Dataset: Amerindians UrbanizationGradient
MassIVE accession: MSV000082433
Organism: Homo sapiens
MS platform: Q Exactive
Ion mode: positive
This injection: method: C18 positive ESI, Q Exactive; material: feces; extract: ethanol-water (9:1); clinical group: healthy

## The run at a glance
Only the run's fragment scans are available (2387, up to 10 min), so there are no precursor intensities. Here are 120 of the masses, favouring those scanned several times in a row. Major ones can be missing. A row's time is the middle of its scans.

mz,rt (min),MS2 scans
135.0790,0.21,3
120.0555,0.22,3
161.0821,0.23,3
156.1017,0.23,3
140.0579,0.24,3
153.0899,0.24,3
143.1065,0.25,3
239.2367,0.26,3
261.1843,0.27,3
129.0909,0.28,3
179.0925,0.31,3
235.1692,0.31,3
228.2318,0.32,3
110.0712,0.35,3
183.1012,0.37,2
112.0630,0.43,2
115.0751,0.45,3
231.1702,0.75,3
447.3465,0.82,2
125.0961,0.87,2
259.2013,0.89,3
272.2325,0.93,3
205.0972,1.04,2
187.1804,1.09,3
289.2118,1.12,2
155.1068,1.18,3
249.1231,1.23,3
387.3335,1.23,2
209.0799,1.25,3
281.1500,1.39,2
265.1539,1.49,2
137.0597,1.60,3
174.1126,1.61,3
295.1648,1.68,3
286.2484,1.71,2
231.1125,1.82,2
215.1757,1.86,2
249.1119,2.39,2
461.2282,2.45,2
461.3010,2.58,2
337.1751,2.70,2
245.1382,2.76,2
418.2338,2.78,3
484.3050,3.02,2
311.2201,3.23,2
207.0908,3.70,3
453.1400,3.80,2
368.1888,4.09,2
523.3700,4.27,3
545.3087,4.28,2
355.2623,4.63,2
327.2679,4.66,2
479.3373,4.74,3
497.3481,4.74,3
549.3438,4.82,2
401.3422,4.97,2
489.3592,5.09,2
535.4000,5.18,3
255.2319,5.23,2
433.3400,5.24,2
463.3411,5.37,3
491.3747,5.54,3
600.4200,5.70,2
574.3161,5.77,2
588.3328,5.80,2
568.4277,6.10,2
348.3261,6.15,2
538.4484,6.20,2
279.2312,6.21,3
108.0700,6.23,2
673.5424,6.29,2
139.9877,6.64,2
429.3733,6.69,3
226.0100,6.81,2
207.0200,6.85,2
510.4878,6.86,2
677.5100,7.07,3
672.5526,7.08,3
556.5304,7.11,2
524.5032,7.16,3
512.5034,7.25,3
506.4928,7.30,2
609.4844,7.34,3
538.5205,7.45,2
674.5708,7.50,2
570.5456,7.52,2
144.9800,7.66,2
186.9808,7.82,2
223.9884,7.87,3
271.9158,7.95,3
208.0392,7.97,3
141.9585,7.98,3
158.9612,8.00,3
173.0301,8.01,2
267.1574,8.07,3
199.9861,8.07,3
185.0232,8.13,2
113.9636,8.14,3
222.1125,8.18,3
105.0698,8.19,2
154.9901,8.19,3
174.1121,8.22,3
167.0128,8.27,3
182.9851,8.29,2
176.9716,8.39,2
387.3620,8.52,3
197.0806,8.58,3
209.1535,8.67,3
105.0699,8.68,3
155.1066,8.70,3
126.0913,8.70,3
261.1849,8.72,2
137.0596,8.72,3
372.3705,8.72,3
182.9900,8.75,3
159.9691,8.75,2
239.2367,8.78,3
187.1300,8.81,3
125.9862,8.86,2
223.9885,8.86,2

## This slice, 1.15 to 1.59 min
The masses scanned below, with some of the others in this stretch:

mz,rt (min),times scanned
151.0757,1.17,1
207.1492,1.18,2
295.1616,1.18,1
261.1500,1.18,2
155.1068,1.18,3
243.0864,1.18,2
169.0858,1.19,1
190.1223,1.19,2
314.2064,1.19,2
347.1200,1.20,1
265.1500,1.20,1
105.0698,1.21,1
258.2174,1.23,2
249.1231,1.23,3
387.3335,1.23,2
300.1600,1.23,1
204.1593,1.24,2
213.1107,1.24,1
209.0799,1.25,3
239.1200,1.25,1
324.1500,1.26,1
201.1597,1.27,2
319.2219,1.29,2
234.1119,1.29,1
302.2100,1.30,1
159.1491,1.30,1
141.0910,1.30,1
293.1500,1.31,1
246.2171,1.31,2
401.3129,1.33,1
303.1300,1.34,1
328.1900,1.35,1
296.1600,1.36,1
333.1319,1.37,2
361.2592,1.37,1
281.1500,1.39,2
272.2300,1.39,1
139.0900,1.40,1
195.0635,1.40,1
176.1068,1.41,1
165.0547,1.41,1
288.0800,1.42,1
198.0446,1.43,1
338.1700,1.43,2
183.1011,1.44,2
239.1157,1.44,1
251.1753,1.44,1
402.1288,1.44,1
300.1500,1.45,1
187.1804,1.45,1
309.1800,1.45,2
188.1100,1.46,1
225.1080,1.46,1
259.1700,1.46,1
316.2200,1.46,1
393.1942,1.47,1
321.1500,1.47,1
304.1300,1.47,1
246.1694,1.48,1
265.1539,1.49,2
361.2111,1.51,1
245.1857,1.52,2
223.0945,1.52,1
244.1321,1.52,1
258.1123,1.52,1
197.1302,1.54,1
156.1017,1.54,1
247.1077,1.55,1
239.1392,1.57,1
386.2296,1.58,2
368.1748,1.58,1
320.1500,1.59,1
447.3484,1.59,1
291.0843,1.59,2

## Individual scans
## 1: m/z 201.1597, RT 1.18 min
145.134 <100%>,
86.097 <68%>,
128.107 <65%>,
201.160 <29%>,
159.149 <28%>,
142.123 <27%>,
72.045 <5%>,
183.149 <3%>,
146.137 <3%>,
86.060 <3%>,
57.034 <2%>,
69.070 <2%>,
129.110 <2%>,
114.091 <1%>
C10H20N2O2, [M+H]+, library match (level 2). SMILES CCC(=O)NCCCCCNC(C)=O.
Fragment ions: 57.034 = C3H5O+ (loss of C7H16N2O); 69.070 = C5H9+ (loss of C5H12N2O2); 72.045 = C3H6NO+ (loss of C7H15NO); 86.060 = C4H8NO+ (loss of C6H13NO); 86.097 = C5H12N+ (loss of C5H9NO2); 114.091 = C6H12NO+ (loss of C4H9NO); 128.107 = C7H14NO+ (loss of C3H7NO); 142.123 = C8H16NO+ (piece *CCCCCNC(=O)CC); 145.134 = C7H17N2O+ (piece *NCCCCCNC(C)=O); 159.149 = C8H19N2O+ (loss of C2H2O); 183.149 = C10H19N2O+ (loss of H2O); 201.160 = C10H21N2O2+ precursor

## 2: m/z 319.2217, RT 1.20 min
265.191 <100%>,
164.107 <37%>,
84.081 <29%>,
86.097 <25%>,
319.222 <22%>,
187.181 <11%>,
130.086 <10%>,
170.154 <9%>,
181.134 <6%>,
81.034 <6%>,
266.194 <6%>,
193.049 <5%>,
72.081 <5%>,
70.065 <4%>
Candidate ion formulas, none certain: C15H31N2O5+, score 0.86. If right, neutral C15H30N2O5, [M+H]+. If C15H31N2O5+: assigned product ions: 265.191 C15H25N2O2+, 187.181 C10H23N2O+, 170.154 C10H20NO+, 164.107 C10H14NO+, 130.086 C6H12NO2+, 86.097 C5H12N+, 84.081 C5H10N+, 81.034 C5H5O+, 72.081 C4H10N+, 70.065 C4H8N+. Neutral losses: 3 H2O to 265.191, C5H8O4 to 187.181.

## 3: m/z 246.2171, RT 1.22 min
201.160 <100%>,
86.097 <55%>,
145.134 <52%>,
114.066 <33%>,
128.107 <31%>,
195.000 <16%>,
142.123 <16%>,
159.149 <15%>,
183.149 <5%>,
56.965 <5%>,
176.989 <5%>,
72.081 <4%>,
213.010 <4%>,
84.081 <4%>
Ion formula C12H28N3O2+; adduct and structure open. Estimated probability 1.00. Likely class: Carboxylic acids and derivatives.
Fragment ions: 72.081 = C4H10N+ (loss of C8H18N2O2); 86.097 = C5H12N+ (loss of C7H16N2O2); 114.066 = C4H8N3O+; 128.107 = C7H14NO+ (loss of C5H14N2O); 142.123 = C8H16NO+ (loss of C4H12N2O); 145.134 = C7H17N2O+ (loss of C5H11NO); 159.149 = C8H19N2O+ (loss of C4H9NO); 183.149 = C10H19N2O+; 201.160 = C10H21N2O2+ (loss of C2H7N)

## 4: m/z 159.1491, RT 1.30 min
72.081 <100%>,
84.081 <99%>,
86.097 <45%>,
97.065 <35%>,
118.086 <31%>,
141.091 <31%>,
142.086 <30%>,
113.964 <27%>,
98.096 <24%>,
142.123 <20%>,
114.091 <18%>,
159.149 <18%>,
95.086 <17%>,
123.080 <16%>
Ion C8H19N2O+, likely [M+H]+ of C8H18N2O; structure open. Estimated probability 0.82.
Fragment ions: 72.081 = C4H10N+ (loss of C4H9NO); 84.081 = C5H10N+ (loss of C3H9NO); 86.097 = C5H12N+ (loss of C3H7NO); 95.086 = C7H11+; 98.096 = C6H12N+ (loss of C2H7NO); 114.091 = C6H12NO+ (loss of C2H7N); 142.123 = C8H16NO+ (loss of NH3); 159.149 = C8H19N2O+ precursor

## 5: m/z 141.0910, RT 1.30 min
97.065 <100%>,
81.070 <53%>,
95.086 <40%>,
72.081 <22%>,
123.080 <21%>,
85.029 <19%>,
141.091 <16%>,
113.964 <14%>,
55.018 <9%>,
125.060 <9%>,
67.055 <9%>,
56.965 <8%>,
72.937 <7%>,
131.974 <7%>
Ion formula C8H13O2+; adduct and structure open. Estimated probability 1.00.
Fragment ions: 55.018 = C3H3O+ (loss of C5H10O); 67.055 = C5H7+ (loss of C3H6O2); 81.070 = C6H9+ (loss of C2H4O2); 85.029 = C4H5O2+ (loss of C4H8); 95.086 = C7H11+ (loss of CH2O2); 97.065 = C6H9O+ (loss of C2H4O); 123.080 = C8H11O+ (loss of H2O); 125.060 = C7H9O2+ (loss of CH4); 141.091 = C8H13O2+ precursor
Ranked candidates: 3-(oxan-2-yl)propanoic acid, O=C(O)CCC1CCCCO1 as [M+H-H2O]+, p=22%; Dimedone, CC1(C)CC(=O)CC(=O)C1 as [M+H]+, p=10%; 5-(1-hydroxy-2-methylpropyl)oxolan-2-one, CC(C)C(O)C1CCC(=O)O1 as [M+H-H2O]+, p=6%; none of these, p=62%

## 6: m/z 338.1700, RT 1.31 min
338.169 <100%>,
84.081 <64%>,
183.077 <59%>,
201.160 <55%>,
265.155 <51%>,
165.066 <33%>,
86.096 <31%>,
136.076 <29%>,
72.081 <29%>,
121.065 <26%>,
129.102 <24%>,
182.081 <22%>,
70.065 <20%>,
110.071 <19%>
Tentative composition C16H24N3O5+. Estimated probability 0.53.
Fragment ions: 70.065 = C4H8N+; 72.081 = C4H10N+; 84.081 = C5H10N+; 86.096 = C5H12N+; 110.071 = C5H8N3+; 121.065 = C8H9O+; 129.102 = C6H13N2O+; 136.076 = C8H10NO+; 165.066 = C8H9N2O2+ (loss of C8H15NO3); 182.081 = C9H12NO3+ (loss of C7H12N2O2); 183.077 = C8H11N2O3+ (loss of C8H13NO2); 201.160 = C10H21N2O2+ (loss of C6H3NO3); 265.155 = C14H21N2O3+ (loss of C2H3NO2); 338.169 = C16H24N3O5+ precursor

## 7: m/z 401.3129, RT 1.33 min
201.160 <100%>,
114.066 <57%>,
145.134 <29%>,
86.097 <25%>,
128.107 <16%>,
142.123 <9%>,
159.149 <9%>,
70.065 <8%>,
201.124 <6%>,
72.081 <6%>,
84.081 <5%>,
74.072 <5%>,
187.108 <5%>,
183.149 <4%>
Comes out with scan 1, and together they fit one molecule, C10H20N2O2, as [M+H]+ there and [2M+H]+ here. That would make the ion C20H41N4O4+.
Fragment ions: 70.065 = C4H8N+; 72.081 = C4H10N+; 84.081 = C5H10N+; 86.097 = C5H12N+; 114.066 = C4H8N3O+; 128.107 = C7H14NO+; 142.123 = C8H16NO+; 145.134 = C7H17N2O+; 159.149 = C8H19N2O+; 183.149 = C10H19N2O+; 187.108 = C8H15N2O3+; 201.124 = C9H17N2O3+; 201.160 = C10H21N2O2+

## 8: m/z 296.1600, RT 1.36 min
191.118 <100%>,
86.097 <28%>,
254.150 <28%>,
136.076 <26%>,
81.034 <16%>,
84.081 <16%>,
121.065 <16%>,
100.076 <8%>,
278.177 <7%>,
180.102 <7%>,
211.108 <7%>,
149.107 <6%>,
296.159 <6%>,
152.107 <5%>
Tentative composition C14H22N3O4+. Estimated probability 0.66.
Fragment ions: 81.034 = C5H5O+; 84.081 = C5H10N+; 86.097 = C5H12N+; 100.076 = C5H10NO+ (loss of C9H12N2O3); 121.065 = C8H9O+ (loss of C6H13N3O3); 136.076 = C8H10NO+ (loss of C6H12N2O3); 149.107 = C9H13N2+ (loss of C5H9NO4); 152.107 = C9H14NO+ (loss of C5H8N2O3); 180.102 = C10H14NO2+ (loss of C4H8N2O2); 191.118 = C11H15N2O+ (loss of C3H7NO3); 211.108 = C10H15N2O3+ (loss of C4H7NO); 254.150 = C12H20N3O3+ (loss of C2H2O); 296.159 = C14H22N3O4+ precursor
Ranked candidates for C14H18N2O4 [M+NH4]+: 2-(2-acetamidopropanoylamino)-3-phenylpropanoic acid, CC(=O)NC(C)C(=O)NC(Cc1ccccc1)C(=O)O, p=15%; none of these, p=85%

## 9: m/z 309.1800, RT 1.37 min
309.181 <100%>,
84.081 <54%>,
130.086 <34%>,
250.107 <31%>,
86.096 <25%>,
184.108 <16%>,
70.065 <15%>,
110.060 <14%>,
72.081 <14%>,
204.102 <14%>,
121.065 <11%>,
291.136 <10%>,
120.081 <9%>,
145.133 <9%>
Tentative composition C16H25N2O4+. This scan alone may not settle the call. Estimated probability 0.65.
Fragment ions: 70.065 = C4H8N+; 72.081 = C4H10N+; 84.081 = C5H10N+; 86.096 = C5H12N+; 110.060 = C6H8NO+ (loss of C10H17NO3); 120.081 = C8H10N+ (loss of C8H15NO4); 121.065 = C8H9O+ (loss of C8H16N2O3); 130.086 = C6H12NO2+ (loss of C10H13NO2); 145.133 = C7H17N2O+ (loss of C9H8O3); 204.102 = C12H14NO2+ (loss of C4H11NO2); 250.107 = C13H16NO4+ (loss of C3H9N); 309.181 = C16H25N2O4+ precursor

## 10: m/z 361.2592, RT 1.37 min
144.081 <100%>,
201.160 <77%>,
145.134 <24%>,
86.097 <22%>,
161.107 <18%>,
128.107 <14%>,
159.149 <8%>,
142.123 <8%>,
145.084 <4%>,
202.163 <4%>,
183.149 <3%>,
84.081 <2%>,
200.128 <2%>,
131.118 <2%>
Candidate ion formulas, none certain: C20H33N4O2+, score 0.15. Low-mass fragments fit 161.107 C10H13N2+, 144.081 C10H10N+, 86.097 C5H12N+. Commonly read as 86.097 (leucine or isoleucine immonium), though other structures fit.

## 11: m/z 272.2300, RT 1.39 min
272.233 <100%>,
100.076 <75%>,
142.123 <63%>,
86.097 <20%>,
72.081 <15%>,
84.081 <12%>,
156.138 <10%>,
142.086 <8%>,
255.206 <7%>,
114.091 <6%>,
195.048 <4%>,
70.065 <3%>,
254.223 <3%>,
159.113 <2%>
Low-mass fragments fit 72.081 C4H10N+.

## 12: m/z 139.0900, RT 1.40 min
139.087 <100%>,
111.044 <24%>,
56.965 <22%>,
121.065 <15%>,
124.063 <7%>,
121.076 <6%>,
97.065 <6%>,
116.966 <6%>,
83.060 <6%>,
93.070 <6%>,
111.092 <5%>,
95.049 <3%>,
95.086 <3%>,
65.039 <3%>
No confident match or formula.

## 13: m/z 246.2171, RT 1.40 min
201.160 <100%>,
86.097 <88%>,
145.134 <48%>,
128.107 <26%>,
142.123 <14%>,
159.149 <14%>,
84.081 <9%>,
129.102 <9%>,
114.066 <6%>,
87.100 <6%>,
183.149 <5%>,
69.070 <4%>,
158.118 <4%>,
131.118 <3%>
Ion formula C12H28N3O2+; adduct and structure open. Estimated probability 1.00.
Fragment ions: 84.081 = C5H10N+ (loss of C7H18N2O2); 86.097 = C5H12N+ (loss of C7H16N2O2); 114.066 = C4H8N3O+; 128.107 = C7H14NO+ (loss of C5H14N2O); 129.102 = C6H13N2O+ (loss of C6H15NO); 142.123 = C8H16NO+ (loss of C4H12N2O); 145.134 = C7H17N2O+ (loss of C5H11NO); 159.149 = C8H19N2O+ (loss of C4H9NO); 183.149 = C10H19N2O+; 201.160 = C10H21N2O2+ (loss of C2H7N)

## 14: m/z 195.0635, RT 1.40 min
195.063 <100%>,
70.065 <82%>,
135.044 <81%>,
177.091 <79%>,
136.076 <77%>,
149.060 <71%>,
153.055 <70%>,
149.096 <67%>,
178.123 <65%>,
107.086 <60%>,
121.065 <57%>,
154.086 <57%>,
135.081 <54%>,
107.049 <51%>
Low-mass fragments fit 107.086 C8H11+.

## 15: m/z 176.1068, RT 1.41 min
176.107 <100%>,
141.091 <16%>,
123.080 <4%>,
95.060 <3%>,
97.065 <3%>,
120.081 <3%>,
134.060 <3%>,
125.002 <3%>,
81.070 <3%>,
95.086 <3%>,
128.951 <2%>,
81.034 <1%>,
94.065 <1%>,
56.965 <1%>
Tentative composition C11H14NO+. This ion alone may not settle the call.

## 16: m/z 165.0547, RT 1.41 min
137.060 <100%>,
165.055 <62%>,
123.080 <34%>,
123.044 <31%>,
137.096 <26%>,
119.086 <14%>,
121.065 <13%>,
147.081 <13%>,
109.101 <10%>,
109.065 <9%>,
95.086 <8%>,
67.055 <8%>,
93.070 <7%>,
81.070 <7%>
Ion formula C9H9O3+; adduct and structure open. Estimated probability 1.00.
Fragment ions: 67.055 = C5H7+ (loss of C4H2O3); 81.070 = C6H9+ (loss of C3O3); 93.070 = C7H9+ (loss of C2O3); 109.065 = C7H9O+ (loss of C2O2); 121.065 = C8H9O+ (loss of CO2); 123.044 = C7H7O2+ (loss of C2H2O); 137.060 = C8H9O2+ (loss of CO); 165.055 = C9H9O3+ precursor

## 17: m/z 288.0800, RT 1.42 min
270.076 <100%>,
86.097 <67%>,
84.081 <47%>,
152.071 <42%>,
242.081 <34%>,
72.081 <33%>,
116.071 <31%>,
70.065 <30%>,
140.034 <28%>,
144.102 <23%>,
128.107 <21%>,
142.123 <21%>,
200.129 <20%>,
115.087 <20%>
Low-mass fragments fit 86.097 C5H12N+, 84.081 C5H10N+, 72.081 C4H10N+, 70.065 C4H8N+. Commonly read as 86.097 (leucine or isoleucine immonium), 84.081 (lysine or pipecolate immonium), 70.065 (proline immonium), though other structures fit.

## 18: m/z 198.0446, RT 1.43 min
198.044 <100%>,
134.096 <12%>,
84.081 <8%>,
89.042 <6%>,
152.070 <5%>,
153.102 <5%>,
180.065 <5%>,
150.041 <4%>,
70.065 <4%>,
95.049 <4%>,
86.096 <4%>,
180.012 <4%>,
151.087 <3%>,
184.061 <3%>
Neutral losses: CH4S to 150.041. Low-mass fragments fit 70.065 C4H8N+. Commonly read as 70.065 (proline immonium), though other structures fit.

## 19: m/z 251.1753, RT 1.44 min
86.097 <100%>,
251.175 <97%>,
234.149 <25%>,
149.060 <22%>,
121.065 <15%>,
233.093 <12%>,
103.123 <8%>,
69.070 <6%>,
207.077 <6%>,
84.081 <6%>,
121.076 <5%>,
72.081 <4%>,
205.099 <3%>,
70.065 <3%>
Ion C14H23N2O2+, likely [M+H]+ of C14H22N2O2; structure open. Estimated probability 0.92.
Fragment ions: 69.070 = C5H9+ (loss of C9H14N2O2); 84.081 = C5H10N+ (loss of C9H13NO2); 86.097 = C5H12N+ (loss of C9H11NO2); 103.123 = C5H15N2+ (loss of C9H8O2); 121.065 = C8H9O+ (loss of C6H14N2O); 121.076 = C7H9N2+ (loss of C7H14O2); 149.060 = C9H9O2+ (loss of C5H14N2); 234.149 = C14H20NO2+ (loss of NH3); 251.175 = C14H23N2O2+ precursor
Ranked candidates for C14H22N2O2 [M+H]+: NCCCCCNC(=O)CCc1ccccc1O (in silico), p=14%; NCCCCCNC(=O)CCc1ccc(O)cc1 (in silico), p=7%; none of these, p=79%

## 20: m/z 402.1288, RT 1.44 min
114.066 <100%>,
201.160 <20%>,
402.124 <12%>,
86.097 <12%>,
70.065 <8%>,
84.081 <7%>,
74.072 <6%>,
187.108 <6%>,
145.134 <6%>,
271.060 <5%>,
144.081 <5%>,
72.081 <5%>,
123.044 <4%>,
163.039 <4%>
Low-mass fragments fit 144.081 C10H10N+, 86.097 C5H12N+, 84.081 C5H10N+, 74.072 C2H8N3+, 72.081 C4H10N+, 70.065 C4H8N+.

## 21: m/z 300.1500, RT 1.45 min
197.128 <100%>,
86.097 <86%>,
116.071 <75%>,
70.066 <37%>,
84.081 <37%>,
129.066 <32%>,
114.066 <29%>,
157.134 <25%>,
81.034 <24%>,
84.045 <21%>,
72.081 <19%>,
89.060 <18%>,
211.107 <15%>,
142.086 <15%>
Candidate ion formulas, none certain: C12H22N5O2S+, score 0.22. Low-mass fragments fit 129.066 C5H9N2O2+, 89.060 C4H9O2+, 86.097 C5H12N+, 84.081 C5H10N+, 84.045 C4H6NO+, 81.034 C5H5O+, 72.081 C4H10N+, 70.066 C4H8N+. Commonly read as 89.060 (polyethylene glycol unit), 86.097 (leucine or isoleucine immonium), 84.081 (lysine or pipecolate immonium), though other structures fit.

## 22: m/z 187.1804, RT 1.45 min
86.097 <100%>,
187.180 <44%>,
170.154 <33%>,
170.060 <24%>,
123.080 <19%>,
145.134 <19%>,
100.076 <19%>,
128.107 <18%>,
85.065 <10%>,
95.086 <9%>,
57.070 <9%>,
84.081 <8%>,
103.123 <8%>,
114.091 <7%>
Ion C10H23N2O+, likely [M+H]+ of C10H22N2O; structure open. Estimated probability 0.91.
Fragment ions: 57.070 = C4H9+ (loss of C6H14N2O); 84.081 = C5H10N+ (loss of C5H13NO); 85.065 = C5H9O+ (loss of C5H14N2); 86.097 = C5H12N+ (loss of C5H11NO); 95.086 = C7H11+; 100.076 = C5H10NO+ (loss of C5H13N); 103.123 = C5H15N2+ (loss of C5H8O); 114.091 = C6H12NO+ (loss of C4H11N); 128.107 = C7H14NO+ (loss of C3H9N); 145.134 = C7H17N2O+ (loss of C3H6); 170.154 = C10H20NO+ (loss of NH3); 187.180 = C10H23N2O+ precursor
Ranked candidates for C10H22N2O [M+H]+: C5:0 Cadaverine, CCCCC(=O)NCCCCCN (in silico), p=14%; N-(5-aminopentyl)-3-methylbutanamide, CC(C)CC(=O)NCCCCCN (in silico), p=3%; none of these, p=83%

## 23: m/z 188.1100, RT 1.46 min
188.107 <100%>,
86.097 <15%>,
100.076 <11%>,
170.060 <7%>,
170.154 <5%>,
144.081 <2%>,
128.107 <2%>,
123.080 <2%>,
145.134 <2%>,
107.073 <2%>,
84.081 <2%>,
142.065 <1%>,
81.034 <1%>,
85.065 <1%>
Low-mass fragments fit 86.097 C5H12N+, 84.081 C5H10N+. Commonly read as 86.097 (leucine or isoleucine immonium), though other structures fit.

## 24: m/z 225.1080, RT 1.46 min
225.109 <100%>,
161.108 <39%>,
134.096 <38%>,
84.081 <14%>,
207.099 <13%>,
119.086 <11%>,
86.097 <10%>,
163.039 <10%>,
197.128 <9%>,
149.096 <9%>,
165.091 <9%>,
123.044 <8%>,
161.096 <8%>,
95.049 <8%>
No annotation.

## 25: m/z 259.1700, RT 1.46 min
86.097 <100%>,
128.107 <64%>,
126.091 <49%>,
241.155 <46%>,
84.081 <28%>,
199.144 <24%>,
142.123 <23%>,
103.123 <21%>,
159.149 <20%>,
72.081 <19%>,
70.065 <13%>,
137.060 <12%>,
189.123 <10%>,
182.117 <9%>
Low-mass fragments fit 103.123 C5H15N2+, 86.097 C5H12N+, 84.081 C5H10N+, 72.081 C4H10N+, 70.065 C4H8N+. Commonly read as 84.081 (lysine or pipecolate immonium), though other structures fit.

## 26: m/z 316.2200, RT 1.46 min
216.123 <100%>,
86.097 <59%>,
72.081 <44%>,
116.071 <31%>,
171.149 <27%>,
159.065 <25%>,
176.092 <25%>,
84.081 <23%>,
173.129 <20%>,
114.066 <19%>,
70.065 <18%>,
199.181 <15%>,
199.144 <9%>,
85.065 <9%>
Low-mass fragments fit 116.071 C5H10NO2+, 86.097 C5H12N+, 84.081 C5H10N+, 72.081 C4H10N+, 70.065 C4H8N+. Commonly read as 86.097 (leucine or isoleucine immonium), 84.081 (lysine or pipecolate immonium), 70.065 (proline immonium), though other structures fit.

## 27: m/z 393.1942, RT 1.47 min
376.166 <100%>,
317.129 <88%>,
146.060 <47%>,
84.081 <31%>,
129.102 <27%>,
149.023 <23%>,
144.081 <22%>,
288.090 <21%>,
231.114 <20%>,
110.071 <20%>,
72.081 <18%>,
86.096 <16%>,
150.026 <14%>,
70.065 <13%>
Tentative composition C22H25N4O3+. Estimated probability 0.74.
Fragment ions: 70.065 = C4H8N+; 72.081 = C4H10N+; 84.081 = C5H10N+; 86.096 = C5H12N+; 110.071 = C5H8N3+; 129.102 = C6H13N2O+; 144.081 = C10H10N+; 146.060 = C9H8NO+; 149.023 = C8H5O3+; 231.114 = C13H15N2O2+ (loss of C9H10N2O); 288.090 = C18H12N2O2+•; 317.129 = C20H17N2O2+ (loss of C2H8N2O); 376.166 = C22H22N3O3+ (loss of NH3)
Ranked candidates for C22H21N3O3 [M+NH4]+: COc1ccc2[nH]c(C=C3C(=O)Nc4ccccc43)c(CCNC(C)=O)c2c1 (in silico), p=17%; none of these, p=83%

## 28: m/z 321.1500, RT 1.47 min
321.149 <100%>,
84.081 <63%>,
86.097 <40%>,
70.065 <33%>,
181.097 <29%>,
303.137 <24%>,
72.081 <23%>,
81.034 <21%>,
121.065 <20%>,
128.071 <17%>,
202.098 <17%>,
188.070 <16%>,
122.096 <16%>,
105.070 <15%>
Low-mass fragments fit 105.070 C8H9+, 86.097 C5H12N+, 84.081 C5H10N+, 72.081 C4H10N+, 70.065 C4H8N+. Commonly read as 86.097 (leucine or isoleucine immonium), 84.081 (lysine or pipecolate immonium), 70.065 (proline immonium), though other structures fit.

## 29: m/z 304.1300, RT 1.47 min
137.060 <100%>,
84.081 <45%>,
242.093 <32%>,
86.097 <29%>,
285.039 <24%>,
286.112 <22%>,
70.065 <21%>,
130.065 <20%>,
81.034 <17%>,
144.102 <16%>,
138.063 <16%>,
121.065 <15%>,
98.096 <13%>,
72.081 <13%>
Low-mass fragments fit 130.065 C9H8N+, 98.096 C6H12N+, 86.097 C5H12N+, 84.081 C5H10N+, 81.034 C5H5O+, 72.081 C4H10N+, 70.065 C4H8N+. Commonly read as 130.065 (indole methylene), 86.097 (leucine or isoleucine immonium), 84.081 (lysine or pipecolate immonium), though other structures fit.

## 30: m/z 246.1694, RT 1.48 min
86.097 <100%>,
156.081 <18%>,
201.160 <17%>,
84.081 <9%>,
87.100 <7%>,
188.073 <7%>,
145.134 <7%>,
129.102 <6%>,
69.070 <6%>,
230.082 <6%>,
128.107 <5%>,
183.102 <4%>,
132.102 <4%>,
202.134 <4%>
Tentative composition C12H24NO4+. Estimated probability 0.81. Likely class: Carboxylic acids and derivatives.
Fragment ions: 69.070 = C5H9+ (loss of C7H15NO4); 84.081 = C5H10N+ (loss of C7H14O4); 86.097 = C5H12N+ (loss of C7H12O4); 128.107 = C7H14NO+ (loss of C5H10O3); 132.102 = C6H14NO2+ (loss of C6H10O2); 183.102 = C10H15O3+

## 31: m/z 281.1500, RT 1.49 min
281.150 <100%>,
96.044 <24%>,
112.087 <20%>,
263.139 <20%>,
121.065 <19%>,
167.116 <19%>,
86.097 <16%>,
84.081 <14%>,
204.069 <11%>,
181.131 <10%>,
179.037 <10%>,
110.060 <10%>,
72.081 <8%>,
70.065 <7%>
Ion C14H21N2O4+, likely [M+H]+ of C14H20N2O4; structure open. This scan alone may not settle the call. Estimated probability 0.72.
Fragment ions: 70.065 = C4H8N+; 72.081 = C4H10N+; 84.081 = C5H10N+ (loss of C9H11NO4); 86.097 = C5H12N+ (loss of C9H9NO4); 96.044 = C5H6NO+ (loss of C9H15NO3); 110.060 = C6H8NO+ (loss of C8H13NO3); 121.065 = C8H9O+ (loss of C6H12N2O3); 263.139 = C14H19N2O3+ (loss of H2O); 281.150 = C14H21N2O4+ precursor

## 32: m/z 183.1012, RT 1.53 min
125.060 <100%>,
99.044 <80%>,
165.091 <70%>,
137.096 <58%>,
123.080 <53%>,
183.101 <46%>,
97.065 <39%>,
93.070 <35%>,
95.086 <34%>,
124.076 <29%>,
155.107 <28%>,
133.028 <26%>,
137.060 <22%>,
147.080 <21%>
Ion formula C10H15O3+; adduct and structure open. Estimated probability 1.00.
Fragment ions: 93.070 = C7H9+ (loss of C3H6O3); 95.086 = C7H11+ (loss of C3H4O3); 97.065 = C6H9O+ (loss of C4H6O2); 99.044 = C5H7O2+ (loss of C5H8O); 123.080 = C8H11O+ (loss of C2H4O2); 125.060 = C7H9O2+ (loss of C3H6O); 137.060 = C8H9O2+ (loss of C2H6O); 137.096 = C9H13O+ (loss of CH2O2); 147.080 = C10H11O+ (loss of 2 H2O); 155.107 = C9H15O2+ (loss of CO); 165.091 = C10H13O2+ (loss of H2O); 183.101 = C10H15O3+ precursor

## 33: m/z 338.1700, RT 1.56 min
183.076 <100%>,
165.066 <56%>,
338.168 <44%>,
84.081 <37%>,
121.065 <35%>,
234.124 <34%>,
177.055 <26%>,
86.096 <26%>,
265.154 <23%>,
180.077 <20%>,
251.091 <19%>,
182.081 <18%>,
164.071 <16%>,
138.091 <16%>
Tentative composition C16H24N3O5+. Estimated probability 0.53.
Fragment ions: 84.081 = C5H10N+; 86.096 = C5H12N+; 121.065 = C8H9O+; 138.091 = C8H12NO+; 164.071 = C9H10NO2+ (loss of C7H14N2O3); 165.066 = C8H9N2O2+ (loss of C8H15NO3); 177.055 = C10H9O3+ (loss of C6H15N3O2); 180.077 = C8H10N3O2+ (loss of C8H14O3); 182.081 = C9H12NO3+ (loss of C7H12N2O2); 183.076 = C8H11N2O3+ (loss of C8H13NO2); 234.124 = C12H16N3O2+ (loss of C4H8O3); 251.091 = C13H15O5+ (loss of C3H9N3); 265.154 = C14H21N2O3+ (loss of C2H3NO2); 338.168 = C16H24N3O5+ precursor

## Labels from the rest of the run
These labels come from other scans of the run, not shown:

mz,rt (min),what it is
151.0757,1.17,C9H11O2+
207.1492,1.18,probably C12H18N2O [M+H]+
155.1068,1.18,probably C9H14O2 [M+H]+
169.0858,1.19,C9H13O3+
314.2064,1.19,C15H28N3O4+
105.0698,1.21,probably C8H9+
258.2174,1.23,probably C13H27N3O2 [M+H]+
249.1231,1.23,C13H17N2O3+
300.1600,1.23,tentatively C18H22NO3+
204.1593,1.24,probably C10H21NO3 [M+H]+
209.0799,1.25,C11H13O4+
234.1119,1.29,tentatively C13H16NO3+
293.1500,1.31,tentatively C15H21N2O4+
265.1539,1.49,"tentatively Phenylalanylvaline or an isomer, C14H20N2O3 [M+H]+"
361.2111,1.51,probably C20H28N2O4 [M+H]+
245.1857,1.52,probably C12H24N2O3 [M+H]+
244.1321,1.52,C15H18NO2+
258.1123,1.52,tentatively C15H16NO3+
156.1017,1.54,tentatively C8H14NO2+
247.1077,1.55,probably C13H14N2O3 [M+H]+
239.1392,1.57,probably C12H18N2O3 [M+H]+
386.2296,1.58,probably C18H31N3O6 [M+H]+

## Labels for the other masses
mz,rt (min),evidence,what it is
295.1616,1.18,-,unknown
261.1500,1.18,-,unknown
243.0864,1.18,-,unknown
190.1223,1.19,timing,probably [M+H-NH3]+ of the molecule that gives 207.1492 (C12H18N2O)
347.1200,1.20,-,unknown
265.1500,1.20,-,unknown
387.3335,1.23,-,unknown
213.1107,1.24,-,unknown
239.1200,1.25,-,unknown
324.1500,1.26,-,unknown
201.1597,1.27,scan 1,"putatively CCC(=O)NCCCCCNC(C)=O, C10H20N2O2 [M+H]+"
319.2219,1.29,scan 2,unknown
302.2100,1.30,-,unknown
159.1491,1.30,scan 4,probably C8H18N2O [M+H]+
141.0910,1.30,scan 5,C8H13O2+
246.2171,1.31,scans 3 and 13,C12H28N3O2+
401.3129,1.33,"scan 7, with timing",probably [2M+H]+ of the molecule that gives 201.1597 (putatively CCC(=O)NCCCCCNC(C)=O)
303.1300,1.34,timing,probably [M+Na]+ of the molecule that gives 281.1500 (C14H20N2O4)
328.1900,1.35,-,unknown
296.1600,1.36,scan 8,tentatively C14H22N3O4+
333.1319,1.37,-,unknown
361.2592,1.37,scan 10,unknown
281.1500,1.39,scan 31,probably C14H20N2O4 [M+H]+
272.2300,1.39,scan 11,unknown
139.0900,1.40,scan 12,unknown
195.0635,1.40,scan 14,unknown
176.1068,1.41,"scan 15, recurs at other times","tentatively C11H14NO+ (perhaps background, or a peak's tail)"
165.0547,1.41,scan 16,C9H9O3+
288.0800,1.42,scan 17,unknown
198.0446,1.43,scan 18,unknown
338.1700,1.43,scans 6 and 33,tentatively C16H24N3O5+
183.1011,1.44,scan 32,C10H15O3+
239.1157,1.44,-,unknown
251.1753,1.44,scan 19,probably C14H22N2O2 [M+H]+
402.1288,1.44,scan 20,unknown
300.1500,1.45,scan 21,unknown
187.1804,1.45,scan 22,probably C10H22N2O [M+H]+
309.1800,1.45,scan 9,tentatively C16H25N2O4+
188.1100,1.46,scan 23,unknown
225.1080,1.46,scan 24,unknown
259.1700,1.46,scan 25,unknown
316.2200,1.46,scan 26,unknown
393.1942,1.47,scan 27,tentatively C22H25N4O3+
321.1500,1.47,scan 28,unknown
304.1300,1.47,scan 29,unknown
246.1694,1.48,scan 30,tentatively C12H24NO4+
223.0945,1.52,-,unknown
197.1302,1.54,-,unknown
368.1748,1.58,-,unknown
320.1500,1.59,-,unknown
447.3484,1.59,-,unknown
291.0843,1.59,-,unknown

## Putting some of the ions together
- At 1.18 min, 2 masses probably come from one molecule, C12H18N2O: 207.1492 [M+H]+ and 190.1223 [M+H-NH3]+.
- At 1.27 min, 2 masses probably come from one molecule, putatively CCC(=O)NCCCCCNC(C)=O (C10H20N2O2): 201.1597 [M+H]+ and 401.3129 [2M+H]+.
- At 1.39 min, 2 masses probably come from one molecule, C14H20N2O4: 281.1500 [M+H]+ and 303.1300 [M+Na]+.